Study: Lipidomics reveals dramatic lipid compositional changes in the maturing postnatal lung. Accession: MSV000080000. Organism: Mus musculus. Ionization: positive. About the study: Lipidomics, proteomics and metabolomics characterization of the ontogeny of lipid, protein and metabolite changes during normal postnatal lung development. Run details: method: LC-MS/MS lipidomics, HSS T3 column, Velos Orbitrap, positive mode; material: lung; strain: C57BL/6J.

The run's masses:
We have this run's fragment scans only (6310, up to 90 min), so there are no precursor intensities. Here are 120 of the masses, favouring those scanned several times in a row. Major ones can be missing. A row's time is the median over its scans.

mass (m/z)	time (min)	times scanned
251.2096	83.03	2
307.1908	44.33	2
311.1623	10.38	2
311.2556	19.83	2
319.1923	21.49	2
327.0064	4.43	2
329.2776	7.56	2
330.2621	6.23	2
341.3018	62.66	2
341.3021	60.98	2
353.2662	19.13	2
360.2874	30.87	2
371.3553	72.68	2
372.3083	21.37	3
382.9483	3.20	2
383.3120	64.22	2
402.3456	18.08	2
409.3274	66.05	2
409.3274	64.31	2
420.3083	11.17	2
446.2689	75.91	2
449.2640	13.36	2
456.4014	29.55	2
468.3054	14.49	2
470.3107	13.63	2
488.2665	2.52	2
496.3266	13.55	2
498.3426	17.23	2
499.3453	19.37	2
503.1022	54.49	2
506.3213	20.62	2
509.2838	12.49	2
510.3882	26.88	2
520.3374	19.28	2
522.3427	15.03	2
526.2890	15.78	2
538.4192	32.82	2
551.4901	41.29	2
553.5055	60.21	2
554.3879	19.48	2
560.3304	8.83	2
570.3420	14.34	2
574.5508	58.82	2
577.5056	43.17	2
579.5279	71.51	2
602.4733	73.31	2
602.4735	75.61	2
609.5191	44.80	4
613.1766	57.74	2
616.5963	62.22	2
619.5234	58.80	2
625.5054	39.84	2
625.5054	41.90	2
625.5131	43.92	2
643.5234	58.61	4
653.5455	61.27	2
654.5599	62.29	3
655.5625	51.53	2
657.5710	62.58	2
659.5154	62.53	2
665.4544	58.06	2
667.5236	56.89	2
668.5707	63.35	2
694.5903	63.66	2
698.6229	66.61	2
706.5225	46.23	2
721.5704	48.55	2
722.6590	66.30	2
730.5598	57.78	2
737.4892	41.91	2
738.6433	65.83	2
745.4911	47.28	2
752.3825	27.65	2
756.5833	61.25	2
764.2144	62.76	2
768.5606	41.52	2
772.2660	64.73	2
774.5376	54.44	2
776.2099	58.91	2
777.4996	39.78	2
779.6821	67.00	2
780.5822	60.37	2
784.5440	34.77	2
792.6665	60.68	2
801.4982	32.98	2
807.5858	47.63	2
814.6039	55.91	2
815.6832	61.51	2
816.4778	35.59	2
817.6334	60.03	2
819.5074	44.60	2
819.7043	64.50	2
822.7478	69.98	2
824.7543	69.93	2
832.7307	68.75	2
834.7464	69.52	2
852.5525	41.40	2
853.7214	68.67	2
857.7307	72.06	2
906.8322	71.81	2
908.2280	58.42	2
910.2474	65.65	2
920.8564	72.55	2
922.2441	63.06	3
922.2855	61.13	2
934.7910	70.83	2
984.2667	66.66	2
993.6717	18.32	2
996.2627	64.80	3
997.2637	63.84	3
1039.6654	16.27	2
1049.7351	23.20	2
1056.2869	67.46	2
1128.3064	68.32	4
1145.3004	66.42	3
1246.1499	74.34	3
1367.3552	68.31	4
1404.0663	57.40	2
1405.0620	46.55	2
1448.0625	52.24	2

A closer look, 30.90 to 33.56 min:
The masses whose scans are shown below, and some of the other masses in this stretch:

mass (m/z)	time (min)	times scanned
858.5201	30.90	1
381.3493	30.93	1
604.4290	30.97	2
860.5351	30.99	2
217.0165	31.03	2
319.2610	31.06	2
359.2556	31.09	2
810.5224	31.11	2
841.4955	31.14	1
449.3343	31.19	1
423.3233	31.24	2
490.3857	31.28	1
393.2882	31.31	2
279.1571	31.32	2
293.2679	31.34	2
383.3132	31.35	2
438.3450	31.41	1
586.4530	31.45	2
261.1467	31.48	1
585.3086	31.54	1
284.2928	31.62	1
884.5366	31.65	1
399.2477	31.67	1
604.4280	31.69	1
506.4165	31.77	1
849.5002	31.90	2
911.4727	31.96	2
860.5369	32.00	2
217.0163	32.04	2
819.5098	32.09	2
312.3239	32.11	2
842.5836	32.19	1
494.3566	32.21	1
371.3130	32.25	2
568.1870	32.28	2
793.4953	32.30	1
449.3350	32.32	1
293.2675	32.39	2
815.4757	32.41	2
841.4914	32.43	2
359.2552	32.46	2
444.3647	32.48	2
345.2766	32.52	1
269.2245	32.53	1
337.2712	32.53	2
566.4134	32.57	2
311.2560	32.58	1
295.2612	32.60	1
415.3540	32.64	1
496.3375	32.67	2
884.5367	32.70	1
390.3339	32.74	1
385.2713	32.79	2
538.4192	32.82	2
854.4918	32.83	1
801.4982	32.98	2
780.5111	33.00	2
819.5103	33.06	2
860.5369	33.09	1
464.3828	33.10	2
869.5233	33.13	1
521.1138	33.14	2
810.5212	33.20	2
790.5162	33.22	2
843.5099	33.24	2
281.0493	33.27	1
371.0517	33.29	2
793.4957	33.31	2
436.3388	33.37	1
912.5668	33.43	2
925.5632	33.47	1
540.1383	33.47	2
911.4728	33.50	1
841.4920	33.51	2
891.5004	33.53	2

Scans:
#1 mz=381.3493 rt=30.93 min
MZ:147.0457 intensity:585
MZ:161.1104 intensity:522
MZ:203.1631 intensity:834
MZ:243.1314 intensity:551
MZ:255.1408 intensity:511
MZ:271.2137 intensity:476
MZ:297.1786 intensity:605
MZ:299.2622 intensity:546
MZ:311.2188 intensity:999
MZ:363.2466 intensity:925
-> No confident formula. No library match.

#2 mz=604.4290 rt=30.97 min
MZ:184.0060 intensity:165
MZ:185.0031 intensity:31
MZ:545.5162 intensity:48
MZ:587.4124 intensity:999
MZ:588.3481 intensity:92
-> Tentative composition C32H63NO7P+. A better scan would help confirm this.

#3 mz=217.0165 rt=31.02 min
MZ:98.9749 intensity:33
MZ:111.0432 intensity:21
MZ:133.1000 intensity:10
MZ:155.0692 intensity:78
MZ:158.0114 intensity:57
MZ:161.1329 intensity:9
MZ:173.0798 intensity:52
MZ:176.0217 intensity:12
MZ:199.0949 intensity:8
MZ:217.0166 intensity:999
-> No confident formula. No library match.

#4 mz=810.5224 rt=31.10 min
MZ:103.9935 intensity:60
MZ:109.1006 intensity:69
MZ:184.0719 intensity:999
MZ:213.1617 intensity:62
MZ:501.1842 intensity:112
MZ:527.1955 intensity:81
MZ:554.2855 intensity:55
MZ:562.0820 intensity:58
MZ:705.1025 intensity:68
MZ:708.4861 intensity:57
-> Tentative composition C44H77NO10P+. Class: Glycerophospholipids.
Peaks:
- 554.2855 C28H45NO8P+
- 501.1842 C23H34O10P+
- 213.1617 C16H21+
- 184.0719 C5H15NO4P+
- 109.1006 C8H13+

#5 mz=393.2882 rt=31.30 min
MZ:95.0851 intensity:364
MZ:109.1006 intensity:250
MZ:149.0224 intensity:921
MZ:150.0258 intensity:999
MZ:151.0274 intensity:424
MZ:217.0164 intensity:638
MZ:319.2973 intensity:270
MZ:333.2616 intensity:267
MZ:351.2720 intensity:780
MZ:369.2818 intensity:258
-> By mass alone: 109.1006 C8H13+, 95.0851 C7H11+. No confident formula. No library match.

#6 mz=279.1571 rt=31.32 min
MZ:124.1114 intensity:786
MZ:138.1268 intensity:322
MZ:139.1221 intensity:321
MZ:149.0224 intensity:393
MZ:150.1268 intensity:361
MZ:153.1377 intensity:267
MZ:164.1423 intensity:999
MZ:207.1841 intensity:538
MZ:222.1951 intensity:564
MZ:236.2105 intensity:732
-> Tentative composition C16H23O4+. Much of the strong signal is not assigned to this ion.

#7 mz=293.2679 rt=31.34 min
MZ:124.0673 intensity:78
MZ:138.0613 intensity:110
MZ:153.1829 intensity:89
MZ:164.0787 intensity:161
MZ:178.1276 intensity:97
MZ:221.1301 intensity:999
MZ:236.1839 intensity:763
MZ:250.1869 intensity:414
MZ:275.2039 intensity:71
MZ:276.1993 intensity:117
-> Ion formula C17H33N4+; adduct and structure open. A better scan would help confirm this. Much of the strong signal is not assigned to this ion.

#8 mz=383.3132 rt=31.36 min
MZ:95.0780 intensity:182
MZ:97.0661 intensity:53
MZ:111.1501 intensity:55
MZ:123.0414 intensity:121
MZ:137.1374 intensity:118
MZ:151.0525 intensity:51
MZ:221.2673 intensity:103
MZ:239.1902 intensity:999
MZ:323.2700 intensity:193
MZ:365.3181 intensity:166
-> Ion formula C23H43O4+; adduct and structure open. A better scan would help confirm this. Much of the strong signal is not assigned to this ion.

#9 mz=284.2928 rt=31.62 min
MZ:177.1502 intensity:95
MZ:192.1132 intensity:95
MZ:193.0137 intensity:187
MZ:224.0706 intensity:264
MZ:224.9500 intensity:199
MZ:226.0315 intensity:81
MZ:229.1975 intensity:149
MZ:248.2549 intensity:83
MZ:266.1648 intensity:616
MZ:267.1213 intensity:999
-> Tentative composition C18H38NO+. Much of the strong signal is not assigned to this ion.

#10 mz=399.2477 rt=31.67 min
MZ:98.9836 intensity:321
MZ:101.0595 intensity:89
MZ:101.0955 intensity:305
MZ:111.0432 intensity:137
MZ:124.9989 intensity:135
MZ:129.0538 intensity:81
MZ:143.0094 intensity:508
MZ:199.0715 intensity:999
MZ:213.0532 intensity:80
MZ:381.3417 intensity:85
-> Tentative composition C18H40O7P+. This spectrum alone may not be enough to confirm it.
Peaks:
- 199.0715 C6H16O5P+
- 143.0094 C2H8O5P+
- 129.0538 C6H9O3+
- 124.9989 C2H6O4P+
- 111.0432 C6H7O2+
- 101.0955 C6H13O+
- 101.0595 C5H9O2+
- 98.9836 H4O4P+
Candidates for C18H39O7P [M+H]+, with the chance of each:
- Tri(butoxyethyl)phosphate, CCCCOCCOP(=O)(OCCOCCCC)OCCOCCCC, p=0.43
- other, p=0.57

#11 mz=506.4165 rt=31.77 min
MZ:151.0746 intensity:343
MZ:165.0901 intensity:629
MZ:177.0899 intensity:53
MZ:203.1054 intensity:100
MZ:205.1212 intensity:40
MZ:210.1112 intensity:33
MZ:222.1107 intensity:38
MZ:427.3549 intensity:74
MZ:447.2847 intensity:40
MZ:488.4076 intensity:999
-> Tentative composition C31H56NO4+.
Peaks:
- 488.4076 C31H54NO3+ (H2O lost)
- 427.3549 C29H47O2+
- 203.1054 C13H15O2+
- 177.0899 C11H13O2+
- 165.0901 C10H13O2+
- 151.0746 C9H11O2+

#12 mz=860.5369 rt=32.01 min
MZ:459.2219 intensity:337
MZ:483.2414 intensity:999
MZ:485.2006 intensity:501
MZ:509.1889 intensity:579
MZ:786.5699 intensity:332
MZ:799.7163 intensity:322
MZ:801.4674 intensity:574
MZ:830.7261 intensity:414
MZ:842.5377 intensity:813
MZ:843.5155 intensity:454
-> Neutral losses: NH3 to 843.5155, C3H9N to 801.4674. No confident formula. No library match.

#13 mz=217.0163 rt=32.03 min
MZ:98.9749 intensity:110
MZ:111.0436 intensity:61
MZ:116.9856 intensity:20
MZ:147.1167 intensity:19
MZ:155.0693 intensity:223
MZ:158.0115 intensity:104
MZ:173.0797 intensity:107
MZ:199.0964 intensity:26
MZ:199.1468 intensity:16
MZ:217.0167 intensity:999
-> By mass alone: 111.0436 C6H7O2+. No confident formula. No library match.

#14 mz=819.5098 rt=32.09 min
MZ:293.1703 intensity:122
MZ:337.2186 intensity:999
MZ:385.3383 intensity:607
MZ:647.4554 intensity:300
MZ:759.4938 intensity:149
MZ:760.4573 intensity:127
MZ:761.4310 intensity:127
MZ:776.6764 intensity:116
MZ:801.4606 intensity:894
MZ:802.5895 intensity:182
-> Tentative composition C46H76O10P+. This ion alone may not settle the call. Much of the strong signal is not assigned to this ion.

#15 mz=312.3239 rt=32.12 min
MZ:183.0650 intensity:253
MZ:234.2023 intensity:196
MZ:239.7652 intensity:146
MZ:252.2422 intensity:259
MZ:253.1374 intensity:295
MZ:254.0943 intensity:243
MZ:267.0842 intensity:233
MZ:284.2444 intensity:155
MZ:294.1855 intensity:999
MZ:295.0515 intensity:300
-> Tentative composition C20H42NO+. Much of the strong signal is not assigned to this ion.

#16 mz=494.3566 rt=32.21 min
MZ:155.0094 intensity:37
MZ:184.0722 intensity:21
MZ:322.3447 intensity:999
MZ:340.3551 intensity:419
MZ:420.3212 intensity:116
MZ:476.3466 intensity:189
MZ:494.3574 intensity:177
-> [M+H]+ of LPE O-20:1, C25H52NO6P.
Peaks:
- 494.3574 C25H53NO6P+ (precursor)
- 476.3466 C25H51NO5P+ (H2O lost)
- 420.3212 C22H47NO4P+ (C3H6O2 lost)
- 340.3551 C22H46NO+
- 322.3447 C22H44N+

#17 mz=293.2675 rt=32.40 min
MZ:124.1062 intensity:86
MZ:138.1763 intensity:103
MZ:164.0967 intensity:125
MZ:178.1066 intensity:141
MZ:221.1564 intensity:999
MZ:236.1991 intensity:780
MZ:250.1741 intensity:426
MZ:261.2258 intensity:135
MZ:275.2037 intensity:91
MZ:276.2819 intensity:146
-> Ion formula C17H33N4+; adduct and structure open. A better scan would help confirm this. Much of the strong signal is not assigned to this ion.

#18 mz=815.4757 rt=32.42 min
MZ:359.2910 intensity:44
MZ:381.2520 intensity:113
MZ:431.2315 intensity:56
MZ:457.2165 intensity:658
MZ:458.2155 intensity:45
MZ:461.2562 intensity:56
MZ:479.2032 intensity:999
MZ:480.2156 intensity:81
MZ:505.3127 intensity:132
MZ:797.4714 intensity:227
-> Tentative composition C44H73NaO10P+.
Peaks:
- 797.4714 C44H71NaO9P+ (H2O lost)

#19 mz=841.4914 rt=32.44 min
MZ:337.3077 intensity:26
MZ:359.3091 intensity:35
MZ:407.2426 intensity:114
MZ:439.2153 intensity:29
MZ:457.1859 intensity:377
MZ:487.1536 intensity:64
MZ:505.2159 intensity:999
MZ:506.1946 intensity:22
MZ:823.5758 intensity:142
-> Tentative composition C46H75NaO10P+.
Peaks:
- 407.2426 C23H35O6+

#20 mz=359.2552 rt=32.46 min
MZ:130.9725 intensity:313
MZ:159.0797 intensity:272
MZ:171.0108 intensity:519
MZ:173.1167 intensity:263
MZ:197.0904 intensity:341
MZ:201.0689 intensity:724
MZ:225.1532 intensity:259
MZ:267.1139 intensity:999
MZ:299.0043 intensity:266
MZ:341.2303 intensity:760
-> Tentative composition C23H35O3+. Much of the strong signal is not assigned to this ion.

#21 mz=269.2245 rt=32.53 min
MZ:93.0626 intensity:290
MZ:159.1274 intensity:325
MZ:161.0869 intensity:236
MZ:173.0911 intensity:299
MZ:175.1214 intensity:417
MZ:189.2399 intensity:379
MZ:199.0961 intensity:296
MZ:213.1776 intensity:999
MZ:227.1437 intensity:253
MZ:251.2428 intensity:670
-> No confident formula. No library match.

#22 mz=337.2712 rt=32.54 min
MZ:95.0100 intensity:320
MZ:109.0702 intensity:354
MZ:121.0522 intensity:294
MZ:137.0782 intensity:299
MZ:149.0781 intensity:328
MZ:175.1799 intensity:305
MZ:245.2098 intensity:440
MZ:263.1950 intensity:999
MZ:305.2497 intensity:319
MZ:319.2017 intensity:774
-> Tentative composition C21H37O3+. Much of the strong signal is not assigned to this ion.

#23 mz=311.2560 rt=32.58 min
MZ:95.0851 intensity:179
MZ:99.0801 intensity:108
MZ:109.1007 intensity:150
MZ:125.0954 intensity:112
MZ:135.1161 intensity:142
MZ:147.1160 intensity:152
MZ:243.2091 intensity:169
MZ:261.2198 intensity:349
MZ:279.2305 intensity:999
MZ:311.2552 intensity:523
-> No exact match. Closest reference: FA 18:2;O ([M+H]+ 297.2424), shifted by +14.0157 (+CH2). (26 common, 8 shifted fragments) Formula C19H34O3, [M+H]+. Reads as one more CH2 (methylated form or homolog). The link is tentative.
Peaks:
- 311.2552 C19H35O3+ (precursor)
- 279.2305 C18H31O2+ (CH4O lost)
- 261.2198 C18H29O+
- 243.2091 C18H27+
- 147.1160 C11H15+
- 135.1161 C10H15+
- 125.0954 C8H13O+
- 109.1007 C8H13+
- 99.0801 C6H11O+
- 95.0851 C7H11+

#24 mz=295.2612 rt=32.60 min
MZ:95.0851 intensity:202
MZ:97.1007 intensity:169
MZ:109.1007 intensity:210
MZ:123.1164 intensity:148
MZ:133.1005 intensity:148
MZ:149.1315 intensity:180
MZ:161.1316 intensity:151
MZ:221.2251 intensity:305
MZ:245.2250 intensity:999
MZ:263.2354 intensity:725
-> Ion formula C19H35O2+; adduct and structure open. Class: Fatty Acyls.
Peaks:
- 263.2354 C18H31O+ (CH4O lost)
- 245.2250 C18H29+
- 221.2251 C16H29+ (C3H6O2 lost)
- 161.1316 C12H17+
- 149.1315 C11H17+
- 133.1005 C10H13+
- 123.1164 C9H15+
- 109.1007 C8H13+
- 97.1007 C7H13+
- 95.0851 C7H11+

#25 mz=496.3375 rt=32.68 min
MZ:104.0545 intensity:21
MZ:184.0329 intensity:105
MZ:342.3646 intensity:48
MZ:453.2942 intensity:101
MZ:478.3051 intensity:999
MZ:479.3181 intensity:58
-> Ion formula C24H51NO7P+; adduct and structure open. Class: Glycerophospholipids. A better scan would help confirm this.
Peaks:
- 453.2942 C22H46O7P+ (C2H5N lost)

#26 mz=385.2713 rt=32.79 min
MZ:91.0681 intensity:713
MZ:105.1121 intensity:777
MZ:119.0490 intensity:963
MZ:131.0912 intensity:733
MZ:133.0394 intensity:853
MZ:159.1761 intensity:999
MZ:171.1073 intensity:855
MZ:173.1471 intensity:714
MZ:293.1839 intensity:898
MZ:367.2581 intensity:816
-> Ion formula C25H37O3+; adduct and structure open. A better scan would help confirm this. Much of the strong signal is not assigned to this ion.

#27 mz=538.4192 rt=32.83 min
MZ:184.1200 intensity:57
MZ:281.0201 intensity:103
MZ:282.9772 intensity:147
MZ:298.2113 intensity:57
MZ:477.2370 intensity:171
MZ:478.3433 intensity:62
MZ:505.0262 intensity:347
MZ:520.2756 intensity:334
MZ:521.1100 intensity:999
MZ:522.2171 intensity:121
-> Ion formula C28H61NO6P+; adduct and structure open. A better scan would help confirm this. Much of the strong signal is not assigned to this ion.

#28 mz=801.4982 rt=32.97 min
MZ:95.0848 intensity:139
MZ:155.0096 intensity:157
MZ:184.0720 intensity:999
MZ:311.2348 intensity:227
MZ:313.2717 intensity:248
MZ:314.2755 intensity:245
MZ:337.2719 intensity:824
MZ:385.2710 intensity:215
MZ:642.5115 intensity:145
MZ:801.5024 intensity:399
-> By mass alone: 95.0848 C7H11+. No confident formula. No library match.

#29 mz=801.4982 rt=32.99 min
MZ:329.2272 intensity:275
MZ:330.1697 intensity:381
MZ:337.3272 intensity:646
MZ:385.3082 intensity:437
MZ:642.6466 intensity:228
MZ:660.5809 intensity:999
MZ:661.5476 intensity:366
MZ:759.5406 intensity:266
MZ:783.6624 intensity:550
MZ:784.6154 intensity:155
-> Tentative composition C46H74O9P+. This ion alone may not settle the call. Much of the strong signal is not assigned to this ion.

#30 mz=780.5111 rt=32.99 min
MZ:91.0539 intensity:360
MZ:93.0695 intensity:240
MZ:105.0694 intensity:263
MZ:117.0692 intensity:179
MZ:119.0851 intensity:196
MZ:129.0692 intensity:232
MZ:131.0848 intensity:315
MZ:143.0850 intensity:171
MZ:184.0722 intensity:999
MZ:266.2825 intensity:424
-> Tentative composition C43H75NO9P+. Class: Glycerophospholipids.
Peaks:
- 266.2825 C18H36N+
- 184.0722 C5H15NO4P+
- 143.0850 C11H11+
- 131.0848 C10H11+
- 129.0692 C10H9+
- 119.0851 C9H11+
- 117.0692 C9H9+
- 105.0694 C8H9+
- 93.0695 C7H9+
- 91.0539 C7H7+

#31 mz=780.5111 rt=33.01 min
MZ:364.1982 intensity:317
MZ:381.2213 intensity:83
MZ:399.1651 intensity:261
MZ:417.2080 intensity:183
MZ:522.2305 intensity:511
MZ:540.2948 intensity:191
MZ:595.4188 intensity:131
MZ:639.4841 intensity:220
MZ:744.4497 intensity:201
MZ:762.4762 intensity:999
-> Ion C43H75NO9P+, likely [M+H]+ of C43H74NO9P; structure open. A better scan would help confirm this.
Peaks:
- 762.4762 C43H71O9P+•
- 639.4841 C41H68O3P+

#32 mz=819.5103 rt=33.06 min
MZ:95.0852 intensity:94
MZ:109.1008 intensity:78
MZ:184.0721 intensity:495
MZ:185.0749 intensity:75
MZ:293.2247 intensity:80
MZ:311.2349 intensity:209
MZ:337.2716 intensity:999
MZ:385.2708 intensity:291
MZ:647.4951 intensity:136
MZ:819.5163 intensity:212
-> By mass alone: 109.1008 C8H13+, 95.0852 C7H11+. No confident formula. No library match.

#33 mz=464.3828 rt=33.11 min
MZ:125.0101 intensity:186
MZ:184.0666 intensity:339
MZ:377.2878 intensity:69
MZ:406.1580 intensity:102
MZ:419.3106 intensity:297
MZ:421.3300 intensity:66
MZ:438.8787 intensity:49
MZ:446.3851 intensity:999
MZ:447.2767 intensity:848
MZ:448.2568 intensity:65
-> Ion formula C25H55NO4P+; adduct and structure open. A better scan would help confirm this.

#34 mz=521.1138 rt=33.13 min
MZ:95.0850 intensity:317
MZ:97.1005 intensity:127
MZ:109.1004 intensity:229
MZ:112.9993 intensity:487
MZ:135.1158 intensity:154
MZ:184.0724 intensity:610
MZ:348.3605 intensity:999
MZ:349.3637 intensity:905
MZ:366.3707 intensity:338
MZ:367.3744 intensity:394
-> By mass alone: 135.1158 C10H15+, 109.1004 C8H13+, 97.1005 C7H13+, 95.0850 C7H11+. No confident formula. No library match.

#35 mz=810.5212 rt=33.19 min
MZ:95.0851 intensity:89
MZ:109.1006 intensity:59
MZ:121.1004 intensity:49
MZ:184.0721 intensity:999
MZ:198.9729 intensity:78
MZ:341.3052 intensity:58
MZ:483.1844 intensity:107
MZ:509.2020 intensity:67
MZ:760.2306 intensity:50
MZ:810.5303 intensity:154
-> Likely the lipid PS 38:5 (C44H76NO10P, [M+H]+).
Peaks:
- 810.5303 C44H77NO10P+ (precursor)
- 184.0721 C5H15NO4P+
- 121.1004 C9H13+
- 109.1006 C8H13+
- 95.0851 C7H11+

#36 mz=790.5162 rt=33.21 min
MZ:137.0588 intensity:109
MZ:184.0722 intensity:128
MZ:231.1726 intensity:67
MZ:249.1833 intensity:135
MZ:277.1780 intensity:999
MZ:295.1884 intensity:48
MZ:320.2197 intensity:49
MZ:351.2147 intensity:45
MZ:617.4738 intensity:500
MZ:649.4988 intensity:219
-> Tentative composition C41H77NO11P+.
Peaks:
- 649.4988 C39H69O7+
- 617.4738 C38H65O6+
- 351.2147 C20H31O5+
- 320.2197 C19H30NO3+
- 295.1884 C17H27O4+
- 277.1780 C17H25O3+
- 249.1833 C16H25O2+
- 231.1726 C16H23O+
- 184.0722 C5H15NO4P+
- 137.0588 C8H9O2+

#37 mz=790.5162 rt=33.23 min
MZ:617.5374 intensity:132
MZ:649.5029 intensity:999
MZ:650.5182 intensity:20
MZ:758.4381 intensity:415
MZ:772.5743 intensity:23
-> Tentative composition C41H77NO11P+.
Peaks:
- 649.5029 C39H69O7+

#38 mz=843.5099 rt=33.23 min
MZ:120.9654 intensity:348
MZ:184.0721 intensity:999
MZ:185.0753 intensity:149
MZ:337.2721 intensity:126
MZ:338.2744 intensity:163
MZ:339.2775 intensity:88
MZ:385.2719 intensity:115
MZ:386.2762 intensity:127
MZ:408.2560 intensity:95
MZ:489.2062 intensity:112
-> No confident formula. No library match.

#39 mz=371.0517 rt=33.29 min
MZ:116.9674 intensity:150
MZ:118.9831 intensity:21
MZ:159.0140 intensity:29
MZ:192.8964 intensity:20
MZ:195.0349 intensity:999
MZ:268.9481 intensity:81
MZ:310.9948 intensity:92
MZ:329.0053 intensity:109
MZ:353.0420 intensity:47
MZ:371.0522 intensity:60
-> Likely metal adduct ion.

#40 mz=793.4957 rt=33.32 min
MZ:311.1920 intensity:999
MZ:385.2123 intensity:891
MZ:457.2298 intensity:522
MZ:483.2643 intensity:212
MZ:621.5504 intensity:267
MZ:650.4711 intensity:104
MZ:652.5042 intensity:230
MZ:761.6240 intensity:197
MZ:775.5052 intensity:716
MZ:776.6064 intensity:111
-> Tentative composition C44H74O10P+.
Peaks:
- 652.5042 C42H68O5+•

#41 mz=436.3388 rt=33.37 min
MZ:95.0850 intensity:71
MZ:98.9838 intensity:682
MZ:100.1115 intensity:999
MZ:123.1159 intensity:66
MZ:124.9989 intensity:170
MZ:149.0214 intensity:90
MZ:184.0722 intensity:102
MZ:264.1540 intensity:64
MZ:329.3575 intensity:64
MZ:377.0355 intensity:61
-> By mass alone: 123.1159 C9H15+, 100.1115 C6H14N+, 95.0850 C7H11+. No confident formula. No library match.

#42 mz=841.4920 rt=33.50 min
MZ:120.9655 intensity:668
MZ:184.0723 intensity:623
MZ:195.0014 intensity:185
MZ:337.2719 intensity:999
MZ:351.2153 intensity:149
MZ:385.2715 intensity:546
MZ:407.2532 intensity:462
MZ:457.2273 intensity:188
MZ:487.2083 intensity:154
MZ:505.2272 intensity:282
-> No confident formula. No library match.

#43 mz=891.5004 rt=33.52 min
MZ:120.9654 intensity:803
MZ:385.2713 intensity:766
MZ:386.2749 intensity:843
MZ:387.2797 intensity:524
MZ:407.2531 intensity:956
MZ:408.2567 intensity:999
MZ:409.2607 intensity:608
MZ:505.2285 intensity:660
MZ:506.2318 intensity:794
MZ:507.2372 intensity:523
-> No confident formula. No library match.

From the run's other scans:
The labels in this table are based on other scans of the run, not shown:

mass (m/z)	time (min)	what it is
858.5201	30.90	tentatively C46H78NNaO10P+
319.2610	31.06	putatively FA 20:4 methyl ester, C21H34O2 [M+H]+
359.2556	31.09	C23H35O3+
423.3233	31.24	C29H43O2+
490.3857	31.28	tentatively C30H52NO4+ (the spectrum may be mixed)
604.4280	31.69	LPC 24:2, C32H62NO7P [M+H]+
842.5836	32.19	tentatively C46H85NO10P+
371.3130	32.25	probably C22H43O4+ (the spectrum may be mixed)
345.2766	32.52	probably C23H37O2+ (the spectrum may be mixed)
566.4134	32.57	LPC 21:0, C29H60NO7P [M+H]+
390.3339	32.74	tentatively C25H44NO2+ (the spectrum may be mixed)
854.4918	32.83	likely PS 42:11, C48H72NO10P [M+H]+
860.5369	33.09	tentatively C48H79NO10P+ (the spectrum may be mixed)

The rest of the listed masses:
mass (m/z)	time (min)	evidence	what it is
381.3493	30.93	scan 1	not assigned
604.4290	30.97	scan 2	tentatively C32H63NO7P+
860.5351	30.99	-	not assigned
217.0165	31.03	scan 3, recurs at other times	not assigned (perhaps background, or a peak's tail)
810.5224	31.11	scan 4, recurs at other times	tentatively C44H77NO10P+ (perhaps background, or a peak's tail)
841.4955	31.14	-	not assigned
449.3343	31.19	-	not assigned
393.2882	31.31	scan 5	not assigned
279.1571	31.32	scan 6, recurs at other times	tentatively C16H23O4+ (the spectrum may be mixed) (perhaps background, or a peak's tail)
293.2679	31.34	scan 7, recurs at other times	probably C17H33N4+ (the spectrum may be mixed) (perhaps background, or a peak's tail)
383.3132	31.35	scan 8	probably C23H43O4+ (the spectrum may be mixed)
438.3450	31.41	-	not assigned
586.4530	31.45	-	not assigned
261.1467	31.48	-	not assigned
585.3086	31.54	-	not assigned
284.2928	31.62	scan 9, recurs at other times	tentatively C18H38NO+ (the spectrum may be mixed) (perhaps background, or a peak's tail)
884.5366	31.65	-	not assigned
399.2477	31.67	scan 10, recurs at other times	tentatively C18H40O7P+ (perhaps background, or a peak's tail)
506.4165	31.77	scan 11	tentatively C31H56NO4+
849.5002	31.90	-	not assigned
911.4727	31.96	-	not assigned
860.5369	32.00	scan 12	not assigned
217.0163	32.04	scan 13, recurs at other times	not assigned (perhaps background, or a peak's tail)
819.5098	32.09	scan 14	tentatively C46H76O10P+ (the spectrum may be mixed)
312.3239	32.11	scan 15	tentatively C20H42NO+ (the spectrum may be mixed)
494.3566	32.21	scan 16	LPE O-20:1, C25H52NO6P [M+H]+
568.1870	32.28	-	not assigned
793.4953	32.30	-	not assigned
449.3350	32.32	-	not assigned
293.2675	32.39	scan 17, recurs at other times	probably C17H33N4+ (the spectrum may be mixed) (perhaps background, or a peak's tail)
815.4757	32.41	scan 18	tentatively C44H73NaO10P+
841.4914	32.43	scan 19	tentatively C46H75NaO10P+
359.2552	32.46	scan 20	tentatively C23H35O3+ (the spectrum may be mixed)
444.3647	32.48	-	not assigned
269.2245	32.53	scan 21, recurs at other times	not assigned (perhaps background, or a peak's tail)
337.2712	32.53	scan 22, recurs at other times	tentatively C21H37O3+ (the spectrum may be mixed) (perhaps background, or a peak's tail)
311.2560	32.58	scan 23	probably C19H34O3 [M+H]+
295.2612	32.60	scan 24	C19H35O2+
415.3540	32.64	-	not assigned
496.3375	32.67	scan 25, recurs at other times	probably C24H51NO7P+ (perhaps background, or a peak's tail)
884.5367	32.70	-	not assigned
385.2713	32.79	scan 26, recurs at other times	probably C25H37O3+ (the spectrum may be mixed) (perhaps background, or a peak's tail)
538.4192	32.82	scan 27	probably C28H61NO6P+ (the spectrum may be mixed)
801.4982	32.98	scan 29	tentatively C46H74O9P+ (the spectrum may be mixed)
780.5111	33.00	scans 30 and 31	probably C43H74NO9P [M+H]+
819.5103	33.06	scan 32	not assigned
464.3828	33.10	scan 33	probably C25H55NO4P+
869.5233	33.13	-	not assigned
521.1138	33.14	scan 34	not assigned
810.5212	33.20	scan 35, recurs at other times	likely PS 38:5, C44H76NO10P [M+H]+ (perhaps background, or a peak's tail)
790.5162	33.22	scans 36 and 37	tentatively C41H77NO11P+
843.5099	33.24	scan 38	not assigned
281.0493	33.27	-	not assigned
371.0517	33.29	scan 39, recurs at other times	probably a metal adduct ion (perhaps background, or a peak's tail)
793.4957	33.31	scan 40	tentatively C44H74O10P+
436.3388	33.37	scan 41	not assigned
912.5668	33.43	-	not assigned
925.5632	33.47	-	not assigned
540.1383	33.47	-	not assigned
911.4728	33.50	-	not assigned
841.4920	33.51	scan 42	not assigned
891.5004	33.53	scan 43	not assigned